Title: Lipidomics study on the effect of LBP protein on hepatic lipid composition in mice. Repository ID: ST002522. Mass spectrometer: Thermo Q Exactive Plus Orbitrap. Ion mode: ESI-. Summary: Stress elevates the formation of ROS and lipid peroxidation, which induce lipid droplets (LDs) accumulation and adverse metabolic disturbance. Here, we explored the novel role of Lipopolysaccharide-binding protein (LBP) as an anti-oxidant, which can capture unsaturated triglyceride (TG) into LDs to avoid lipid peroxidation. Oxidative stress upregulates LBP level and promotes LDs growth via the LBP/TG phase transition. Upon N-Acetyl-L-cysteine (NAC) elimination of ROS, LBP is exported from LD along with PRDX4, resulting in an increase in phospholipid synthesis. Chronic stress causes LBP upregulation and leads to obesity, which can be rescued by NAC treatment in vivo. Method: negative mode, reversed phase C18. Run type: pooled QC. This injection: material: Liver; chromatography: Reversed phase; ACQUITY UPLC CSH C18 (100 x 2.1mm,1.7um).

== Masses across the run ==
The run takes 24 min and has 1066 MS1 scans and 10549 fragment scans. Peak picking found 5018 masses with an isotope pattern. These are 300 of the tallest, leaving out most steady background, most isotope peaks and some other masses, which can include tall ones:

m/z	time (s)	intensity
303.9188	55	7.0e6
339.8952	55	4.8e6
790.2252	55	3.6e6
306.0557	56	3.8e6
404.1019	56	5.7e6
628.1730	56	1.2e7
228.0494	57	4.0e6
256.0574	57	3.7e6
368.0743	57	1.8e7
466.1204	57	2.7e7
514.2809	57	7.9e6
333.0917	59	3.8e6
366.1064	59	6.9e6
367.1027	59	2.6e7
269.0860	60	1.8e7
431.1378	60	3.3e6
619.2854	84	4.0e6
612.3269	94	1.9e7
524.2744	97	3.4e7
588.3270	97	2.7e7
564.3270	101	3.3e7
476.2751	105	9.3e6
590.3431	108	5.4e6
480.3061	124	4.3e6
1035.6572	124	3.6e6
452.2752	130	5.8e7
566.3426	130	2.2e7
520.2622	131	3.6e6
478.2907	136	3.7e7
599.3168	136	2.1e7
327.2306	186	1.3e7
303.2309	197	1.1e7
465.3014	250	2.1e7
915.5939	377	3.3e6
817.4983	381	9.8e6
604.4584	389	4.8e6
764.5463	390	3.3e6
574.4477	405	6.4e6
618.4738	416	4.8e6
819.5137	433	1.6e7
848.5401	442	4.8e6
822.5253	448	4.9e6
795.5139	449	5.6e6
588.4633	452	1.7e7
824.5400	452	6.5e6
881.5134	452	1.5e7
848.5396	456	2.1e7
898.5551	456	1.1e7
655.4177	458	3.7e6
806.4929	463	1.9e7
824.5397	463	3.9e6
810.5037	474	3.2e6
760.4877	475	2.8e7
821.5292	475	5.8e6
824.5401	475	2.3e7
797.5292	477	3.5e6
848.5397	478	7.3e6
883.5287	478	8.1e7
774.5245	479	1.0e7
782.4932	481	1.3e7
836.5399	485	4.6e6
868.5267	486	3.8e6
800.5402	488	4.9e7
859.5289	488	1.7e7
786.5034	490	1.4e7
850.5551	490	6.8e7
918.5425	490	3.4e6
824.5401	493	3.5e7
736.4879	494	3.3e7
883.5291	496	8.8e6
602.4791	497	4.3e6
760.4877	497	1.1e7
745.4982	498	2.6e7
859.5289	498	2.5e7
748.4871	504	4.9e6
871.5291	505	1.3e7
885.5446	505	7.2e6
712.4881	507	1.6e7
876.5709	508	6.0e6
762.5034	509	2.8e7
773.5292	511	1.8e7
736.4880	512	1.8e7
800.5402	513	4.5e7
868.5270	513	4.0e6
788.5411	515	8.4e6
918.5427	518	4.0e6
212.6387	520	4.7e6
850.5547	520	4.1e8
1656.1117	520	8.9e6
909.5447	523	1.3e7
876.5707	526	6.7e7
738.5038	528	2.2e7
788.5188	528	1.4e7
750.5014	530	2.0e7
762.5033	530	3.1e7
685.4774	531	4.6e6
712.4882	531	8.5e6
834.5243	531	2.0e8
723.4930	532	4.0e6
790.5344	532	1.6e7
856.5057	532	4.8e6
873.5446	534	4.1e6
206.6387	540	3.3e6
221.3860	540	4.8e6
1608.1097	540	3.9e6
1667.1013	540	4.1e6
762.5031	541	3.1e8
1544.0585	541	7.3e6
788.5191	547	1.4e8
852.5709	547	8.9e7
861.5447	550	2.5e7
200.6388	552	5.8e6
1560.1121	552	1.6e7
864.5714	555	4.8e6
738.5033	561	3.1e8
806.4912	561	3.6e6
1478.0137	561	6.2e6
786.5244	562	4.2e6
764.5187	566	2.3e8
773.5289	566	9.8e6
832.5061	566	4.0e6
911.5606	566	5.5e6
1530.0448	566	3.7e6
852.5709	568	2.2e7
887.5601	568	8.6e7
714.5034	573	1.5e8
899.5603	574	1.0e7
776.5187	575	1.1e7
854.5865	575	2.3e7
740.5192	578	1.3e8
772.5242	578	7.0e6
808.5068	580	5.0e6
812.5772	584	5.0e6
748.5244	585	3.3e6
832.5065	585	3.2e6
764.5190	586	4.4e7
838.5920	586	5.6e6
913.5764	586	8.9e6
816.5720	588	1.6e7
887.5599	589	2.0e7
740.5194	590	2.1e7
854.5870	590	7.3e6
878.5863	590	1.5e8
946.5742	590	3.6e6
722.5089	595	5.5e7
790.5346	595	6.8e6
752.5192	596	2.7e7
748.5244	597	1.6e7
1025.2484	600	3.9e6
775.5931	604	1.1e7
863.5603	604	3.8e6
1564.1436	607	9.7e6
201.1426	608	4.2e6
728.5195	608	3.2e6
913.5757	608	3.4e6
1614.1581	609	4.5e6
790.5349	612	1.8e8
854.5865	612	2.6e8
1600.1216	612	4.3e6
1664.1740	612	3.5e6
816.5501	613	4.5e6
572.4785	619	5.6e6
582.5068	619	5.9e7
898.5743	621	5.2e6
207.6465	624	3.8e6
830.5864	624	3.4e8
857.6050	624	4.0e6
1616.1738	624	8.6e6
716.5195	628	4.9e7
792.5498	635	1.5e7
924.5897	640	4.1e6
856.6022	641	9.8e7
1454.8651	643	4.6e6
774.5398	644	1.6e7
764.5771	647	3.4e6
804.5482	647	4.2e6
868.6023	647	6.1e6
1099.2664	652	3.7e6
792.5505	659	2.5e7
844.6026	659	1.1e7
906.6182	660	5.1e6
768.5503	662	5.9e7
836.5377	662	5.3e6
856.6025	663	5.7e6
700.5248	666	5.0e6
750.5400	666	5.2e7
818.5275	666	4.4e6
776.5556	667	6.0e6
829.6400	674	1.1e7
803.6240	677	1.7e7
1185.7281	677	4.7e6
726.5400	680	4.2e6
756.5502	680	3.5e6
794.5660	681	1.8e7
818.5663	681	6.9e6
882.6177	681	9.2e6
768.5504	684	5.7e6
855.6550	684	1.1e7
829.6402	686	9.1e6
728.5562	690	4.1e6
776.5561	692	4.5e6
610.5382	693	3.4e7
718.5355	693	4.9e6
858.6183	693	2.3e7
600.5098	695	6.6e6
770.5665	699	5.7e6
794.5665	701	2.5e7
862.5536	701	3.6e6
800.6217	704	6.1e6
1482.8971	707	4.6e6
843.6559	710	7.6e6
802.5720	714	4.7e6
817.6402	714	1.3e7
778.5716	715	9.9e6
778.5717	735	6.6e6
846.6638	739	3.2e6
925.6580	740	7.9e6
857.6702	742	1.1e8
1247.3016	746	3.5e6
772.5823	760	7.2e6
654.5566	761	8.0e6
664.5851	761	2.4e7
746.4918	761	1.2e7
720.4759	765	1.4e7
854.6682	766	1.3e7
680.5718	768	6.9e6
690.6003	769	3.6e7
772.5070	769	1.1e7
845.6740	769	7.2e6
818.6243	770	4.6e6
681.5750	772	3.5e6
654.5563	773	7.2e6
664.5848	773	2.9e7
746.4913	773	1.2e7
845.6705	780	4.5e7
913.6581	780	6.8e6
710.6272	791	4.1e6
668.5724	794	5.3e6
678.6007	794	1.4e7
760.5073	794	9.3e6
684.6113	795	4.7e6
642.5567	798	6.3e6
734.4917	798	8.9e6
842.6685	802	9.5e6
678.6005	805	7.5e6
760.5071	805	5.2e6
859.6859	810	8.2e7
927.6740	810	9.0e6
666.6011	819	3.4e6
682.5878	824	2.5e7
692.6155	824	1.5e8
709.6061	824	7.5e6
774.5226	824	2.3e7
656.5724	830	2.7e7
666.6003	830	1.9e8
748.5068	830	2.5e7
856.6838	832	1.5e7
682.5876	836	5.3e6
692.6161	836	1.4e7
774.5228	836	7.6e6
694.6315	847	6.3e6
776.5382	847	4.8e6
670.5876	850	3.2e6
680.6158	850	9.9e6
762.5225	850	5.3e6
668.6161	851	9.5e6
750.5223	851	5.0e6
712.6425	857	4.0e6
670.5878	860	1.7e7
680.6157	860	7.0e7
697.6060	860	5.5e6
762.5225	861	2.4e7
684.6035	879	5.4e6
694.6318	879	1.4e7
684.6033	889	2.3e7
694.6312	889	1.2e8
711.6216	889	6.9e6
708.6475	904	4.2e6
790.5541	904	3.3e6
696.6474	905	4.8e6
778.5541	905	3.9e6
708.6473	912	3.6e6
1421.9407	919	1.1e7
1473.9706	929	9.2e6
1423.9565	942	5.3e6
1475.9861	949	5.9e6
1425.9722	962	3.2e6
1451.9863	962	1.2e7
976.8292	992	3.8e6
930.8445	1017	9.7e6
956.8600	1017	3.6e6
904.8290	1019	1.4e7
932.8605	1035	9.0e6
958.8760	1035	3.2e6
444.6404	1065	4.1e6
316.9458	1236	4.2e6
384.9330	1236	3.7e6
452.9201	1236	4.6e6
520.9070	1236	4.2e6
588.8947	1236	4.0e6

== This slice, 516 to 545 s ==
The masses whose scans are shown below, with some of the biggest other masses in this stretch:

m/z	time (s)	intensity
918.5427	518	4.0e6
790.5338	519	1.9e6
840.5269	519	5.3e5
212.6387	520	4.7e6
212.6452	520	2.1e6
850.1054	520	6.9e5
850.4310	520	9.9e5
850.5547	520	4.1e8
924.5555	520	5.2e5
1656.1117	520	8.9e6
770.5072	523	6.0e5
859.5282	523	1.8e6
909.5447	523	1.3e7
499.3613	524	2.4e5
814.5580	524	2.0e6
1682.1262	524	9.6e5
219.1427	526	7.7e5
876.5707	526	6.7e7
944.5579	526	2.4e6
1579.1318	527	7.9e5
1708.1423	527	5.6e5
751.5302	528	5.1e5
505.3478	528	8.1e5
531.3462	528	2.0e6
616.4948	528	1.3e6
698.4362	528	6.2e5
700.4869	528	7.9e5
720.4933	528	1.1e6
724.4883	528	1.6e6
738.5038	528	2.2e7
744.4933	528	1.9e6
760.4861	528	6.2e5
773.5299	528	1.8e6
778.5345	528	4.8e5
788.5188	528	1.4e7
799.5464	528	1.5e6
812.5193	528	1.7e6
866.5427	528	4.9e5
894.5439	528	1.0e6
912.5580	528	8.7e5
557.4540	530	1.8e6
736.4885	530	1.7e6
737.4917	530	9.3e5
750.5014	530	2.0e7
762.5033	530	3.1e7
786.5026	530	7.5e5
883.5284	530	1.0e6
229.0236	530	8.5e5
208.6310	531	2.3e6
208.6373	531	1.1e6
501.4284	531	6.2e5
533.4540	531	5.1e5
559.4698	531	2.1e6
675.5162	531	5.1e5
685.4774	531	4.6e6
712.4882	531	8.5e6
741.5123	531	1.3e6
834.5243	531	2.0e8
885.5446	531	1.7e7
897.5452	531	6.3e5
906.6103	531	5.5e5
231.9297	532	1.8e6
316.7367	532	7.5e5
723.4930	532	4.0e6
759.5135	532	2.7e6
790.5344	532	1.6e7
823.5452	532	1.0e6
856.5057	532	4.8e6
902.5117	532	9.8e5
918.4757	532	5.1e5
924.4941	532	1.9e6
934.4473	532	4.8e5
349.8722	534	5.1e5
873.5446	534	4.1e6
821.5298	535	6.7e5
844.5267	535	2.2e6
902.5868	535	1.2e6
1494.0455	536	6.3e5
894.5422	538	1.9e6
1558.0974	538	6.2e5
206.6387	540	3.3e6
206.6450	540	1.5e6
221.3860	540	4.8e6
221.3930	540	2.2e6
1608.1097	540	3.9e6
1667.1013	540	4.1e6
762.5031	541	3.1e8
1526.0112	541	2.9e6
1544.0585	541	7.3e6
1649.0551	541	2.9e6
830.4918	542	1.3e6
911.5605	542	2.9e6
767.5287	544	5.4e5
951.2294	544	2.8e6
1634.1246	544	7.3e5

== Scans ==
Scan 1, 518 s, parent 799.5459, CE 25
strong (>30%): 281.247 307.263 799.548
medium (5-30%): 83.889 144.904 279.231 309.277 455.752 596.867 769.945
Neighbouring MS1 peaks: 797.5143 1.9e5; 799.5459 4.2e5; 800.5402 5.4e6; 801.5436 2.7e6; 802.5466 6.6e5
Ion C44H80O10P-, likely [M-H]- of C44H81O10P; structure open. Likely class: Glycerophospholipids.
Peaks:
  799.548 C44H80O10P- (precursor)
  309.277 C20H37O2-
  307.263 C20H35O2-
  281.247 C18H33O2-
  279.231 C18H31O2-

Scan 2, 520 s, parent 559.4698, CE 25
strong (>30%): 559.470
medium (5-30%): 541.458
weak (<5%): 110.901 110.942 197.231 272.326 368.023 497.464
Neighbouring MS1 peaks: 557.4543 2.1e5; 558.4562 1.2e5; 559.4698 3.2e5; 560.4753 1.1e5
The ion is C36H63O4-. A better scan would help confirm this.

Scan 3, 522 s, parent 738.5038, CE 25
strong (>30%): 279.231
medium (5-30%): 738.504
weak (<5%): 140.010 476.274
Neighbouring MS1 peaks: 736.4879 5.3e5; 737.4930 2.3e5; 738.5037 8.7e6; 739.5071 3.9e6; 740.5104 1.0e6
Fragments are those of a phosphatidylethanolamine. Mass fits PE 18:2_18:2, C41H74NO8P, as [M-H]-. Chain lengths come from the fragments; sn-positions and double-bond positions are open.
Peaks:
  738.504 C41H73NO8P- (precursor)
  279.231 C18H31O2-

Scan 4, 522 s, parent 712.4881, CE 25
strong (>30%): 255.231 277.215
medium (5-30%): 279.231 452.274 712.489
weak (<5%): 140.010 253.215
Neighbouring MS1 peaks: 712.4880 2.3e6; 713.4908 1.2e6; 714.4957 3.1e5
phosphatidylethanolamine; PE 16:0_18:3; C39H72NO8P; [M-H]-.
Peaks:
  712.489 C39H71NO8P- (precursor)
  452.274 C21H43NO7P-
  279.231 C18H31O2-
  277.215 C18H29O2-
  255.231 C16H31O2-

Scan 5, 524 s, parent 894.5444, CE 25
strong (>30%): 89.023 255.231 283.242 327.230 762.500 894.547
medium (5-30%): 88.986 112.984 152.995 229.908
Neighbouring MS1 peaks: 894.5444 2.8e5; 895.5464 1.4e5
The ion is C48H81NO12P-. Likely class: Glycerophospholipids.
Peaks:
  894.547 C48H81NO12P- (precursor)
  327.230 C22H31O2-
  283.242 C21H31-
  255.231 C16H31O2-
  152.995 C3H6O5P-
  88.986 C2HO4-

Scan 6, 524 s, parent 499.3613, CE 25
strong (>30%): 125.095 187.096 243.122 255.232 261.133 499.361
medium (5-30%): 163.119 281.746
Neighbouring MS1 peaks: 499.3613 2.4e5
The ion is C28H51O7-. Likely class: Glycerolipids.
Peaks:
  499.361 C28H51O7- (precursor)
  261.133 C12H21O6-
  255.232 C16H31O2-
  243.122 C12H19O5-
  187.096 C9H15O4-

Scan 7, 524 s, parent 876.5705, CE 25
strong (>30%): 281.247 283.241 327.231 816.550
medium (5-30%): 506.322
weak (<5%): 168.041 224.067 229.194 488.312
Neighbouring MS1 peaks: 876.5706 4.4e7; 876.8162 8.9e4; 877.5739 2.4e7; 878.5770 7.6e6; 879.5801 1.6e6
[M+HCOO]- of PC 18:1_22:6, C48H82NO8P (rule-based lipid annotation).
Peaks:
  816.550 C47H79NO8P-
  506.322 C25H49NO7P-
  327.231 C22H31O2-
  283.241 C21H31-
  281.247 C18H33O2-
  229.194 C17H25-
  224.067 C7H15NO5P-
  168.041 C4H11NO4P-

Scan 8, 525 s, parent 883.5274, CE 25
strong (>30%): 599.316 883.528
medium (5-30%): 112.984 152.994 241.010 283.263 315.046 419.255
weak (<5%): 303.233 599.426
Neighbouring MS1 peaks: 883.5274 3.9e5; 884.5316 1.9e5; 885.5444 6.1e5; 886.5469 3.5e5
Lipid PI 38:5 (C47H81O13P, [M-H]-); chains and positions are not fixed.
Peaks:
  883.528 C47H80O13P- (precursor)
  599.316 C27H52O12P-
  419.255 C28H35O3-
  315.046 C9H16O10P-
  283.263 C18H35O2-
  241.010 C6H10O8P-
  152.994 C3H6O5P-

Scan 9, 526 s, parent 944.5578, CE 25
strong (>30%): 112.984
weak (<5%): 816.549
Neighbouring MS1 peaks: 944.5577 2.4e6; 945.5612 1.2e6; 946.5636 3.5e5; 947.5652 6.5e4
Comes out with scan 7, and the two masses fit one molecule, C48H82NO8P, as [M+HCOO]- there and [M+HCOO+HCOONa]- here. That would make the ion C50H84NNaO12P-.
Peaks:
  112.984 C2H2NaO4-

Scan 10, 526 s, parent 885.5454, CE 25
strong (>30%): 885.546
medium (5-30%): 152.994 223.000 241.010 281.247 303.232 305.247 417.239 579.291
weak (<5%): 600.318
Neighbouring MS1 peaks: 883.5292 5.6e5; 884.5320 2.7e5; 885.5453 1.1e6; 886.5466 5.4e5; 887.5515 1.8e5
PI 18:1_20:3, C47H83O13P, [M-H]-; phosphatidylinositol by its class-specific fragments. Chain lengths come from the fragments; sn-positions and double-bond positions are open.
Peaks:
  885.546 C47H82O13P- (precursor)
  579.291 C27H48O11P-
  417.239 C28H33O3-
  305.247 C20H33O2-
  281.247 C18H33O2-
  241.010 C6H10O8P-
  223.000 C6H8O7P-
  152.994 C3H6O5P-

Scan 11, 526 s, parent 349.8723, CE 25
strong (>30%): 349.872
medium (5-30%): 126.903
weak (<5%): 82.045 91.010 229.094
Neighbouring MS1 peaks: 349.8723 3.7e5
Reads as inorganic or metal-containing ion. A better scan would help confirm this.

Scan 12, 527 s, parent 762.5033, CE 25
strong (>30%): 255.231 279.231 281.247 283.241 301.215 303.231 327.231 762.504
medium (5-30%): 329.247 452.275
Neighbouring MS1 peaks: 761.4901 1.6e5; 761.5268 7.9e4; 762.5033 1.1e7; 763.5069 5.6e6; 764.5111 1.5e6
Level 3: PE 38:6 | C43H74NO8P | [M-H]-.
Peaks:
  762.504 C43H73NO8P- (precursor)
  452.275 C21H43NO7P-
  329.247 C22H33O2-
  327.231 C22H31O2-
  303.231 C20H31O2-
  301.215 C20H29O2-
  283.241 C21H31-
  281.247 C18H33O2-
  279.231 C18H31O2-
  255.231 C16H31O2-

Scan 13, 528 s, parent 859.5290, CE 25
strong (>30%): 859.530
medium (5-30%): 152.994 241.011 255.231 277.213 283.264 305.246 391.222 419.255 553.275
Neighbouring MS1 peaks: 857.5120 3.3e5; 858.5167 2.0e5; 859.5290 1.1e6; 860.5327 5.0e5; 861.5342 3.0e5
The fragments point to phosphatidylinositol: PI 16:0_20:3, C45H81O13P, [M-H]-. Double-bond positions are not determined.
Peaks:
  859.530 C45H80O13P- (precursor)
  553.275 C25H46O11P-
  419.255 C28H35O3-
  391.222 C19H36O6P-
  305.246 C20H33O2-
  255.231 C16H31O2-
  241.011 C6H10O8P-
  152.994 C3H6O5P-

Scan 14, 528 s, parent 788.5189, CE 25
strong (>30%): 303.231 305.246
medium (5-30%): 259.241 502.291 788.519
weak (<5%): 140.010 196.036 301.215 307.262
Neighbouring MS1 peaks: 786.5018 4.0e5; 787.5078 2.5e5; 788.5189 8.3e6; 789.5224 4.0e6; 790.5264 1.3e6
Lipid: PE 20:3_20:4 (C45H76NO8P, [M-H]-).
Peaks:
  788.519 C45H75NO8P- (precursor)
  502.291 C25H45NO7P-
  305.246 C20H33O2-
  303.231 C20H31O2-
  301.215 C20H29O2-
  259.241 C19H31-

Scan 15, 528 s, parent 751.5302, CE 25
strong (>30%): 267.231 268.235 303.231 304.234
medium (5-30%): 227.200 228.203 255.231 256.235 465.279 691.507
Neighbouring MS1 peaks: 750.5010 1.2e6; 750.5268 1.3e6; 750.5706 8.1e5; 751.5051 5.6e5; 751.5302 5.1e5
Probably PC 30:0, C38H76NO8P, as [M+HCOO]-. What was isolated is the M+1 isotope of that ion. The spectrum may be mixed.

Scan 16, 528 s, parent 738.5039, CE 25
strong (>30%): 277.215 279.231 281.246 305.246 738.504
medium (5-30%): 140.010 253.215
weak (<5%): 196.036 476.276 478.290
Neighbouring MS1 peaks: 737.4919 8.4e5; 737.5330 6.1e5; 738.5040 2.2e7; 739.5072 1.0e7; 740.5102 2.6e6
[M-H]- of PE 36:4, C41H74NO8P (rule-based lipid annotation). Sum composition; the individual chains are not resolved.
Peaks:
  738.504 C41H73NO8P- (precursor)
  478.290 C23H45NO7P-
  476.276 C23H43NO7P-
  305.246 C20H33O2-
  281.246 C18H33O2-
  279.231 C18H31O2-
  277.215 C18H29O2-
  253.215 C16H29O2-
  196.036 C5H11NO5P-
  140.010 C2H7NO4P-

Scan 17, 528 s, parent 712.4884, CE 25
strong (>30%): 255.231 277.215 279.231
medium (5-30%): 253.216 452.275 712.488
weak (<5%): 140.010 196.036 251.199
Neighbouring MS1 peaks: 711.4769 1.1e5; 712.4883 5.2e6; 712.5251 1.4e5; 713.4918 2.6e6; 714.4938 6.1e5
PE 34:3, C39H72NO8P, [M-H]-; phosphatidylethanolamine by its class-specific fragments.
Peaks:
  712.488 C39H71NO8P- (precursor)
  452.275 C21H43NO7P-
  279.231 C18H31O2-
  277.215 C18H29O2-
  255.231 C16H31O2-
  253.216 C16H29O2-

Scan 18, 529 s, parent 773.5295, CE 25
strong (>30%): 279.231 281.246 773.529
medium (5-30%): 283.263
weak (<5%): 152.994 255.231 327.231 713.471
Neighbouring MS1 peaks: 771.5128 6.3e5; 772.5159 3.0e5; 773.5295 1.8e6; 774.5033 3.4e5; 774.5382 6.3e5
Lipid: PG 18:1_18:1 (C42H79O10P, [M-H]-). Chain lengths come from the fragments; sn-positions and double-bond positions are open.
Peaks:
  773.529 C42H78O10P- (precursor)
  283.263 C18H35O2-
  281.246 C18H33O2-
  279.231 C18H31O2-
  152.994 C3H6O5P-

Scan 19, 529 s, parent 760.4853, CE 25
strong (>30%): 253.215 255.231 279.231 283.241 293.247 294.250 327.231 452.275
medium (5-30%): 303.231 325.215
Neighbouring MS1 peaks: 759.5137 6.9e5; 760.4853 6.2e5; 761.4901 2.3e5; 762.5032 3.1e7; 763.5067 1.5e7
Appears at about the same time as scan 3, and the two masses fit one molecule, C41H74NO8P, as [M-H]- there and [M+Na-2H]- here. Tentatively the lipid PE 36:4 (C41H74NO8P, [M+Na-2H]-). Another ion of the same compound would help confirm this.
Peaks:
  327.231 C22H31O2-
  325.215 C22H29O2-
  303.231 C20H31O2-
  293.247 C19H33O2-
  283.241 C21H31-
  279.231 C18H31O2-
  255.231 C16H31O2-
  253.215 C16H29O2-

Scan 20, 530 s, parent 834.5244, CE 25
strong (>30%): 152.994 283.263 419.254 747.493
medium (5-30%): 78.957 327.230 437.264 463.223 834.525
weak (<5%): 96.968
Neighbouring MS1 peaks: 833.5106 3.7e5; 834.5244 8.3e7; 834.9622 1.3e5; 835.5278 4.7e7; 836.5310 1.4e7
[M-H]- of PS 18:0_22:6, C46H78NO10P (rule-based lipid annotation). Chain lengths come from the fragments; sn-positions and double-bond positions are open.
Peaks:
  834.525 C46H77NO10P- (precursor)
  747.493 C43H72O8P-
  463.223 C25H36O6P-
  437.264 C21H42O7P-
  419.254 C21H40O6P-
  327.230 C22H31O2-
  283.263 C18H35O2-
  152.994 C3H6O5P-

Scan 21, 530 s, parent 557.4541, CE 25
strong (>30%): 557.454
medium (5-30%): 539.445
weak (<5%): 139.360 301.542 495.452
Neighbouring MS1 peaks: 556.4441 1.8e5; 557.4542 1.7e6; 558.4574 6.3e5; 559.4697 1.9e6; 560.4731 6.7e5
The ion is C36H61O4-. Likely class: Fatty Acyls.
Peaks:
  557.454 C36H61O4- (precursor)
  539.445 C36H59O3-
  495.452 C35H59O-

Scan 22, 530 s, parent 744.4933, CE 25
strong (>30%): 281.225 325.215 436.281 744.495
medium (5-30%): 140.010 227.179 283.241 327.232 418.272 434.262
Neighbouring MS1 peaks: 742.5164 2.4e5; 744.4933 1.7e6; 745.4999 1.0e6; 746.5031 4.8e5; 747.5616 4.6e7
Lipid PE O-38:8 (C43H72NO7P, [M-H]-); chains and positions are not fixed.
Peaks:
  744.495 C43H71NO7P- (precursor)
  436.281 C21H43NO6P-
  418.272 C28H36NO2-
  325.215 C22H29O2-
  283.241 C21H31-
  281.225 C21H29-
  227.179 C17H23-
  140.010 C2H7NO4P-

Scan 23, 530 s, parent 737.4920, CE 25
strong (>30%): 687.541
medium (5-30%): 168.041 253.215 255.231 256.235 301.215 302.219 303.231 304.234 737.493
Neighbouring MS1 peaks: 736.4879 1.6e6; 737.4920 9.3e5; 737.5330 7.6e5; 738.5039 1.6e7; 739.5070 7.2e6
The ion is C41H71NO8P-. What was isolated is the M+1 isotope of that ion.

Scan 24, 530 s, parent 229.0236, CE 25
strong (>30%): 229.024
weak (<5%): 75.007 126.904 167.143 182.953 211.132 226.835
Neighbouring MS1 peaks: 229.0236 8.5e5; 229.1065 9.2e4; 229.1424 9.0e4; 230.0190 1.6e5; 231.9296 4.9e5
Reads as inorganic or metal-containing ion. A better scan would help confirm this.

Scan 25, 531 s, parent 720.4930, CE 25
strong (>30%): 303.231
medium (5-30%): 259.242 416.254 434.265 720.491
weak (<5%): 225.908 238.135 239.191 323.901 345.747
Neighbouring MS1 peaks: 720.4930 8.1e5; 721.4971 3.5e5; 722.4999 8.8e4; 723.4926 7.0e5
Tentatively the lipid PE O-36:6 (C41H72NO7P, [M-H]-).
Peaks:
  720.491 C41H71NO7P- (precursor)
  434.265 C21H41NO6P-
  416.254 C21H39NO5P-
  303.231 C20H31O2-
  259.242 C19H31-

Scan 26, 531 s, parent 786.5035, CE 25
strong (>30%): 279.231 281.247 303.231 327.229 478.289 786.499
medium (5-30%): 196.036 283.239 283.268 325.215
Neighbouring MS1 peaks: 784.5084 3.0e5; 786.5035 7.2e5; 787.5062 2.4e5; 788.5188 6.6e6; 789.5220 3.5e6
PE 40:8, C45H74NO8P, [M-H]-; phosphatidylethanolamine by its class-specific fragments. Sum composition; the individual chains are not resolved.
Peaks:
  786.499 C45H73NO8P- (precursor)
  478.289 C23H45NO7P-
  325.215 C22H29O2-
  303.231 C20H31O2-
  281.247 C18H33O2-
  279.231 C18H31O2-
  196.036 C9H8O5-•

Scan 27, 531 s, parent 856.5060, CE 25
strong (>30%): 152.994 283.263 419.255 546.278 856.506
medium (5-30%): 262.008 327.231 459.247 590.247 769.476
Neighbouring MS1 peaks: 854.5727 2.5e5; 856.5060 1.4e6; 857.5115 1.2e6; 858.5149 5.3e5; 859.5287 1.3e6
Elutes with scan 20, and together they fit one molecule, C46H78NO10P, as [M-H]- there and [M+Na-2H]- here. The ion is then C46H76NNaO10P-.
Peaks:
  856.506 C46H76NNaO10P- (precursor)
  769.476 C45H70O8P-
  546.278 C24H46NNaO9P-
  327.231 C22H31O2-
  283.263 C18H35O2-
  262.008 C6H10NNaO7P-

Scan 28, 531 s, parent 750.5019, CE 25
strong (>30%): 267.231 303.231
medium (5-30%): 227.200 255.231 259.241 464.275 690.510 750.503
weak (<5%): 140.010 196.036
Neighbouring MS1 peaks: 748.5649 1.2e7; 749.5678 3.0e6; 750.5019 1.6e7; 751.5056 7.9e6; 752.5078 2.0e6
Level 3: PE 17:1_20:4 | C42H74NO8P | [M-H]-.
Peaks:
  750.503 C42H73NO8P- (precursor)
  464.275 C22H43NO7P-
  303.231 C20H31O2-
  267.231 C17H31O2-
  259.241 C19H31-
  255.231 C16H31O2-
  227.200 C14H27O2-

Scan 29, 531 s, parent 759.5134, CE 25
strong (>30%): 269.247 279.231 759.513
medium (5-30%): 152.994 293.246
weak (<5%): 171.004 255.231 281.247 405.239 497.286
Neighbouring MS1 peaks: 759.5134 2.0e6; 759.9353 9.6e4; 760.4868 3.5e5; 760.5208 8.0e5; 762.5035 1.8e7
Fragments are those of a phosphatidylglycerol (or its isomer BMP). Mass fits PG 17:0_18:2, C41H77O10P, as [M-H]-. Chain lengths come from the fragments; sn-positions and double-bond positions are open.
Peaks:
  759.513 C41H76O10P- (precursor)
  293.246 C19H33O2-
  279.231 C18H31O2-
  269.247 C17H33O2-
  152.994 C3H6O5P-

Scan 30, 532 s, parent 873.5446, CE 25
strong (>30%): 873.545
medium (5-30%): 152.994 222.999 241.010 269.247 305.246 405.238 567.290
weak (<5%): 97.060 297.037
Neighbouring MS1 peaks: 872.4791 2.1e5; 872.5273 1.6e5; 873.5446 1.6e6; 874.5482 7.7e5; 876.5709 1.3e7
Fragments are those of a phosphatidylinositol. Mass fits PI 17:0_20:3, C46H83O13P, as [M-H]-. Chain lengths come from the fragments; sn-positions and double-bond positions are open.
Peaks:
  873.545 C46H82O13P- (precursor)
  567.290 C26H48O11P-
  405.238 C20H38O6P-
  305.246 C20H33O2-
  297.037 C9H14O9P-
  269.247 C17H33O2-
  241.010 C6H10O8P-
  222.999 C6H8O7P-
  152.994 C3H6O5P-

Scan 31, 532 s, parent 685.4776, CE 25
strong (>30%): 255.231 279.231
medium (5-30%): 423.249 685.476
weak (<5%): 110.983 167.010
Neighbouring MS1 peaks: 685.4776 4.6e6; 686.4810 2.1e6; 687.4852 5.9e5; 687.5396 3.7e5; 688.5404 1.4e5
Ion C38H70O8P-, likely [M-H]- of C38H71O8P; structure open. Likely class: Glycerophospholipids.
Candidates for C38H71O8P [M-H]-, with the chance of each:
  CCCCCC=CCC=CCCCCCCCC(=O)OCC(COP(=O)(O)OC)OC(=O)CCCCCCCCCCCCCCC (in silico) 13%
  CCCCCCC=CCCCCCCCC(=O)OCC(COP(=O)(O)OC)OC(=O)CCCCCCCC=CCCCCCCCC 11%
  CCCCCCCC=CCCCCCCCC(=O)OCC(COP(=O)(O)OC)OC(=O)CCCCCCCC=CCCCCCCC 4%
  other 72%
Peaks:
  685.476 C38H70O8P- (precursor)
  423.249 C20H40O7P-
  279.231 C18H31O2-
  255.231 C16H31O2-

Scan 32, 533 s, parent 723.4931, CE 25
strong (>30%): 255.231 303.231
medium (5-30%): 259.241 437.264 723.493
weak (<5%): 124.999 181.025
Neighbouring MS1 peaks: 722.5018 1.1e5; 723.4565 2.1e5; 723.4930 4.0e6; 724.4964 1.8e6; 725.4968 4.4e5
The ion is C41H72O8P-. Likely class: Glycerophospholipids.
Peaks:
  723.493 C41H72O8P- (precursor)
  437.264 C21H42O7P-
  303.231 C20H31O2-
  259.241 C19H31-
  255.231 C16H31O2-

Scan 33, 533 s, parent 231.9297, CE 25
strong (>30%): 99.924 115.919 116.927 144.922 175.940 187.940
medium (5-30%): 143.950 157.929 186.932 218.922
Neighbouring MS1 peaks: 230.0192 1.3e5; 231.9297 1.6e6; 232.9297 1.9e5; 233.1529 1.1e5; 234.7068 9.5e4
Reads as inorganic or metal-containing ion.

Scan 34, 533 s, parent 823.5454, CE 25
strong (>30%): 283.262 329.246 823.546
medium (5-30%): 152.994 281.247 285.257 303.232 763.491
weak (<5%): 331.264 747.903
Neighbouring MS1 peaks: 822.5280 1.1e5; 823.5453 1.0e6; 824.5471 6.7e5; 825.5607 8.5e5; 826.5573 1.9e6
Level 3: PG 18:0_22:5 | C46H81O10P | [M-H]-. Double-bond positions are not determined.
Peaks:
  823.546 C46H80O10P- (precursor)
  329.246 C22H33O2-
  285.257 C21H33-
  283.262 C18H35O2-
  281.247 C18H33O2-
  152.994 C3H6O5P-

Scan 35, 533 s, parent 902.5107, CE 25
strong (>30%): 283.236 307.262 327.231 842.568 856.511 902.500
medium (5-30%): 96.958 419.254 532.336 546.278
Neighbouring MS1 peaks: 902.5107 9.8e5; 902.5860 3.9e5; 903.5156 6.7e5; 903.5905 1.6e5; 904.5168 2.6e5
Comes out with scan 20, and the two masses fit one molecule, C46H78NO10P, as [M-H]- there and [M-H+HCOONa]- here. So this ion is probably C47H78NNaO12P-.
Peaks:
  902.500 C47H78NNaO12P- (precursor)
  327.231 C22H31O2-
  307.262 C20H35O2-

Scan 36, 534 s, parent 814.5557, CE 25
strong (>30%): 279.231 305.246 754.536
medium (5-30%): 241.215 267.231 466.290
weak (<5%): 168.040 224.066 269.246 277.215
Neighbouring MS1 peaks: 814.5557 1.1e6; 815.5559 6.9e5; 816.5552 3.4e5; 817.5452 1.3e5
PC 35:3, C43H80NO8P, [M+HCOO]-; phosphatidylcholine by its class-specific fragments. Sum composition; the individual chains are not resolved.
Peaks:
  754.536 C42H77NO8P-
  466.290 C22H45NO7P-
  305.246 C20H33O2-
  279.231 C18H31O2-
  267.231 C17H31O2-
  241.215 C15H29O2-

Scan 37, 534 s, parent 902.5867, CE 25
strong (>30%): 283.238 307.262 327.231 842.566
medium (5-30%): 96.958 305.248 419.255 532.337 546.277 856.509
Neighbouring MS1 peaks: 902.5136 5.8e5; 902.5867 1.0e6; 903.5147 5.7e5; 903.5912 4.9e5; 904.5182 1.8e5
Level 3: PC 20:2_22:6 | C50H84NO8P | [M+HCOO]-.
Peaks:
  842.566 C49H81NO8P-
  532.337 C27H51NO7P-
  327.231 C22H31O2-
  307.262 C20H35O2-

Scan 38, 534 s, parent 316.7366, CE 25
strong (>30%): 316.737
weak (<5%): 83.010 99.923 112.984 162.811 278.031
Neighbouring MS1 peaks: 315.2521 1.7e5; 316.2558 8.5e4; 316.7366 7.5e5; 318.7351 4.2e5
Reads as inorganic or metal-containing ion.

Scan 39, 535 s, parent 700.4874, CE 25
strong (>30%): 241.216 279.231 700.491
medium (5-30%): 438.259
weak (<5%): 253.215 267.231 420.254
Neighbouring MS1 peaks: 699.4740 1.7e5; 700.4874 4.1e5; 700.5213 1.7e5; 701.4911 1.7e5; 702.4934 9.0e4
Level 3: PE 15:0_18:2 | C38H72NO8P | [M-H]-.
Peaks:
  700.491 C38H71NO8P- (precursor)
  438.259 C20H41NO7P-
  279.231 C18H31O2-
  241.216 C15H29O2-

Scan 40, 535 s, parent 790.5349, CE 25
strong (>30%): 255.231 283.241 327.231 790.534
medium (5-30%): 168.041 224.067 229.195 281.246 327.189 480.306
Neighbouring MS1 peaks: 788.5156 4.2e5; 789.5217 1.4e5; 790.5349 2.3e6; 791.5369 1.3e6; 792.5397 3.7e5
The ion is C45H77NO8P-. Likely class: Glycerophospholipids.
Peaks:
  790.534 C45H77NO8P- (precursor)
  480.306 C23H47NO7P-
  327.231 C22H31O2-
  283.241 C21H31-
  281.246 C18H33O2-
  255.231 C16H31O2-
  229.195 C17H25-
  224.067 C7H15NO5P-

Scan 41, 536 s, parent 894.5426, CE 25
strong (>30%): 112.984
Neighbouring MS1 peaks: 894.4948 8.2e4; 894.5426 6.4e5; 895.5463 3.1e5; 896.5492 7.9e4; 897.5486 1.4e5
Best ion formula, uncertain: C46H82NNaO12P-. Another ion of the same compound would help confirm this.
Peaks:
  112.984 C2H2NaO4-

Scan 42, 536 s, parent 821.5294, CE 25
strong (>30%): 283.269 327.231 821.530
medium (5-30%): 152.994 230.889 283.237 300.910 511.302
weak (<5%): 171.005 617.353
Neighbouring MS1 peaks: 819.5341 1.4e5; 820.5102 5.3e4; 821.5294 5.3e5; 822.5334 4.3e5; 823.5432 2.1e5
Ion C46H78O10P-, likely [M-H]- of C46H79O10P; structure open. Likely class: Glycerophospholipids.
Peaks:
  821.530 C46H78O10P- (precursor)
  327.231 C22H31O2-
  171.005 C3H8O6P-
  152.994 C3H6O5P-

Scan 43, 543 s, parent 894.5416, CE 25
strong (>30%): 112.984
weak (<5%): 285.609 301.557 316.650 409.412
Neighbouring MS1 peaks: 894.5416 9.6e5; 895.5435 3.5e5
Best ion formula, uncertain: C46H82NNaO12P-. Another ion of the same compound would help confirm this. Much of the strong signal is not assigned to this ion.

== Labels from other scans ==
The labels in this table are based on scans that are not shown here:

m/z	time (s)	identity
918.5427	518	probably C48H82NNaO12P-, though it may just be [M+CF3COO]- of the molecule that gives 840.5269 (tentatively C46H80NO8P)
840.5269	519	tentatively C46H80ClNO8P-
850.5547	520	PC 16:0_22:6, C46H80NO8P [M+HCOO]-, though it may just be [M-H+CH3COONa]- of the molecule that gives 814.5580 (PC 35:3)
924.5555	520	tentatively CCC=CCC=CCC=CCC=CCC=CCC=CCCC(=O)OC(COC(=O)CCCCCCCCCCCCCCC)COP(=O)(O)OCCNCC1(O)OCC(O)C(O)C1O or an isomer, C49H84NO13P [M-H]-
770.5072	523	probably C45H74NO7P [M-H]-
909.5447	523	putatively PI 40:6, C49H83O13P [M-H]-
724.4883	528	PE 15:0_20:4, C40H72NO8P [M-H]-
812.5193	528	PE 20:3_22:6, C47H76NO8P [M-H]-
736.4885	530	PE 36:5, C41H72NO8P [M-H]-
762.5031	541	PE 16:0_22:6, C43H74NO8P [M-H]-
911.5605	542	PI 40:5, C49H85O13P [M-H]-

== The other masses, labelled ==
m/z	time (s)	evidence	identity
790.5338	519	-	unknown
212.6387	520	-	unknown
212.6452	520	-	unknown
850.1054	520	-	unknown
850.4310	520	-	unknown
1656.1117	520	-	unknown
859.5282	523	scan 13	PI 16:0_20:3, C45H81O13P [M-H]-
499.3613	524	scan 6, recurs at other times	C28H51O7- (perhaps background, or a peak's tail)
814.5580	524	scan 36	PC 35:3, C43H80NO8P [M+HCOO]-
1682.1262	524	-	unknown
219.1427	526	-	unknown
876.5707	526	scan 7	PC 18:1_22:6, C48H82NO8P [M+HCOO]-
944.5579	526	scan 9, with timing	probably [M+HCOO+HCOONa]- of the molecule that gives 876.5707 (PC 18:1_22:6)
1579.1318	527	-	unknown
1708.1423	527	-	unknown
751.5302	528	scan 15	perhaps an isotope peak of C39H77NO10P-
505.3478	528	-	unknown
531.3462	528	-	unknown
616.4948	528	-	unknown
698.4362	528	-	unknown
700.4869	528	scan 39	PE 15:0_18:2, C38H72NO8P [M-H]-
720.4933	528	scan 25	tentatively PE O-36:6, C41H72NO7P [M-H]-
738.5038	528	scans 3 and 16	PE 18:2_18:2, C41H74NO8P [M-H]-
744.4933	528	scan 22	PE O-38:8, C43H72NO7P [M-H]-
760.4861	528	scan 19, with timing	probably [M+Na-2H]- of the molecule that gives 738.5038 (PE 18:2_18:2)
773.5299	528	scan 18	PG 18:1_18:1 or its isomer BMP, C42H79O10P [M-H]-
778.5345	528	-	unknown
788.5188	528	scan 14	PE 20:3_20:4, C45H76NO8P [M-H]-
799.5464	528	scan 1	probably C44H81O10P [M-H]-
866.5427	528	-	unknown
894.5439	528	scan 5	C48H81NO12P-
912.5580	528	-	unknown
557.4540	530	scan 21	C36H61O4-
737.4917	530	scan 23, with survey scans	probably an isotope peak of 736.4885
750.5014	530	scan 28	PE 17:1_20:4, C42H74NO8P [M-H]-
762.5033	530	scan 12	PE 38:6, C43H74NO8P [M-H]-
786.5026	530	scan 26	PE 40:8, C45H74NO8P [M-H]-
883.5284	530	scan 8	PI 38:5, C47H81O13P [M-H]-
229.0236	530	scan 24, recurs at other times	probably an inorganic or metal-containing ion (perhaps background, or a peak's tail)
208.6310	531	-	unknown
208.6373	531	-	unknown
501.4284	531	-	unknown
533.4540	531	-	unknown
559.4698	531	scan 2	probably C36H63O4-
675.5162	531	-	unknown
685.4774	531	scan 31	probably C38H71O8P [M-H]-
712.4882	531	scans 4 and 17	PE 16:0_18:3, C39H72NO8P [M-H]-
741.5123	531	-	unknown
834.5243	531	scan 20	PS 18:0_22:6, C46H78NO10P [M-H]-
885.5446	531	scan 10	PI 18:1_20:3, C47H83O13P [M-H]-
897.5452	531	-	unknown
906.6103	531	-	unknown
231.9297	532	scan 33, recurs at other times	probably an inorganic or metal-containing ion (perhaps background, or a peak's tail)
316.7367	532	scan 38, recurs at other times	probably an inorganic or metal-containing ion (perhaps background, or a peak's tail)
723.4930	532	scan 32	C41H72O8P-
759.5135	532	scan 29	PG 17:0_18:2 or its isomer BMP, C41H77O10P [M-H]-
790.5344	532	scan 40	C45H77NO8P-
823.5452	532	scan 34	PG 18:0_22:5 or its isomer BMP, C46H81O10P [M-H]-
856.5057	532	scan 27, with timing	probably [M+Na-2H]- of the molecule that gives 834.5243 (PS 18:0_22:6)
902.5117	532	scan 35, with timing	probably [M-H+HCOONa]- of the molecule that gives 834.5243 (PS 18:0_22:6)
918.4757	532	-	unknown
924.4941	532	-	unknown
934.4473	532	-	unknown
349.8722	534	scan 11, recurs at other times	probably an inorganic or metal-containing ion (perhaps background, or a peak's tail)
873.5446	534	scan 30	PI 17:0_20:3, C46H83O13P [M-H]-
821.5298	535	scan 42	probably C46H79O10P [M-H]-
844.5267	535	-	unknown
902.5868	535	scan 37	PC 20:2_22:6, C50H84NO8P [M+HCOO]-
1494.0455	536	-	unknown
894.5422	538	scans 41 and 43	tentatively C46H82NNaO12P-
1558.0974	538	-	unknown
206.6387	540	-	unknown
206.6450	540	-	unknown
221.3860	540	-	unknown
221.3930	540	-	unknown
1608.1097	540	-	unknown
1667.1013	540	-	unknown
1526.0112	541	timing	probably [2M-H]- of the molecule that gives 762.5031 (PE 16:0_22:6)
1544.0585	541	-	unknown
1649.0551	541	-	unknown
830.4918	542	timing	probably [M-H+HCOONa]- of the molecule that gives 762.5031 (PE 16:0_22:6)
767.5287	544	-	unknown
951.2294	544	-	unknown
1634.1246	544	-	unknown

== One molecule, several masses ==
- At 526 s, 2 masses probably come from one molecule, PC 18:1_22:6 (C48H82NO8P): 876.5707 [M+HCOO]- and 944.5579 [M+HCOO+HCOONa]-.
- At 528 s, 2 masses probably come from one molecule, PE 18:2_18:2 (C41H74NO8P): 738.5038 [M-H]- and 760.4861 [M+Na-2H]-.
- At 531 s, 3 masses probably come from one molecule, PS 18:0_22:6 (C46H78NO10P): 834.5243 [M-H]-, 856.5057 [M+Na-2H]- and 902.5117 [M-H+HCOONa]-.
- At 541 s, 3 masses probably come from one molecule, PE 16:0_22:6 (C43H74NO8P): 762.5031 [M-H]-, 830.4918 [M-H+HCOONa]- and 1526.0112 [2M-H]-.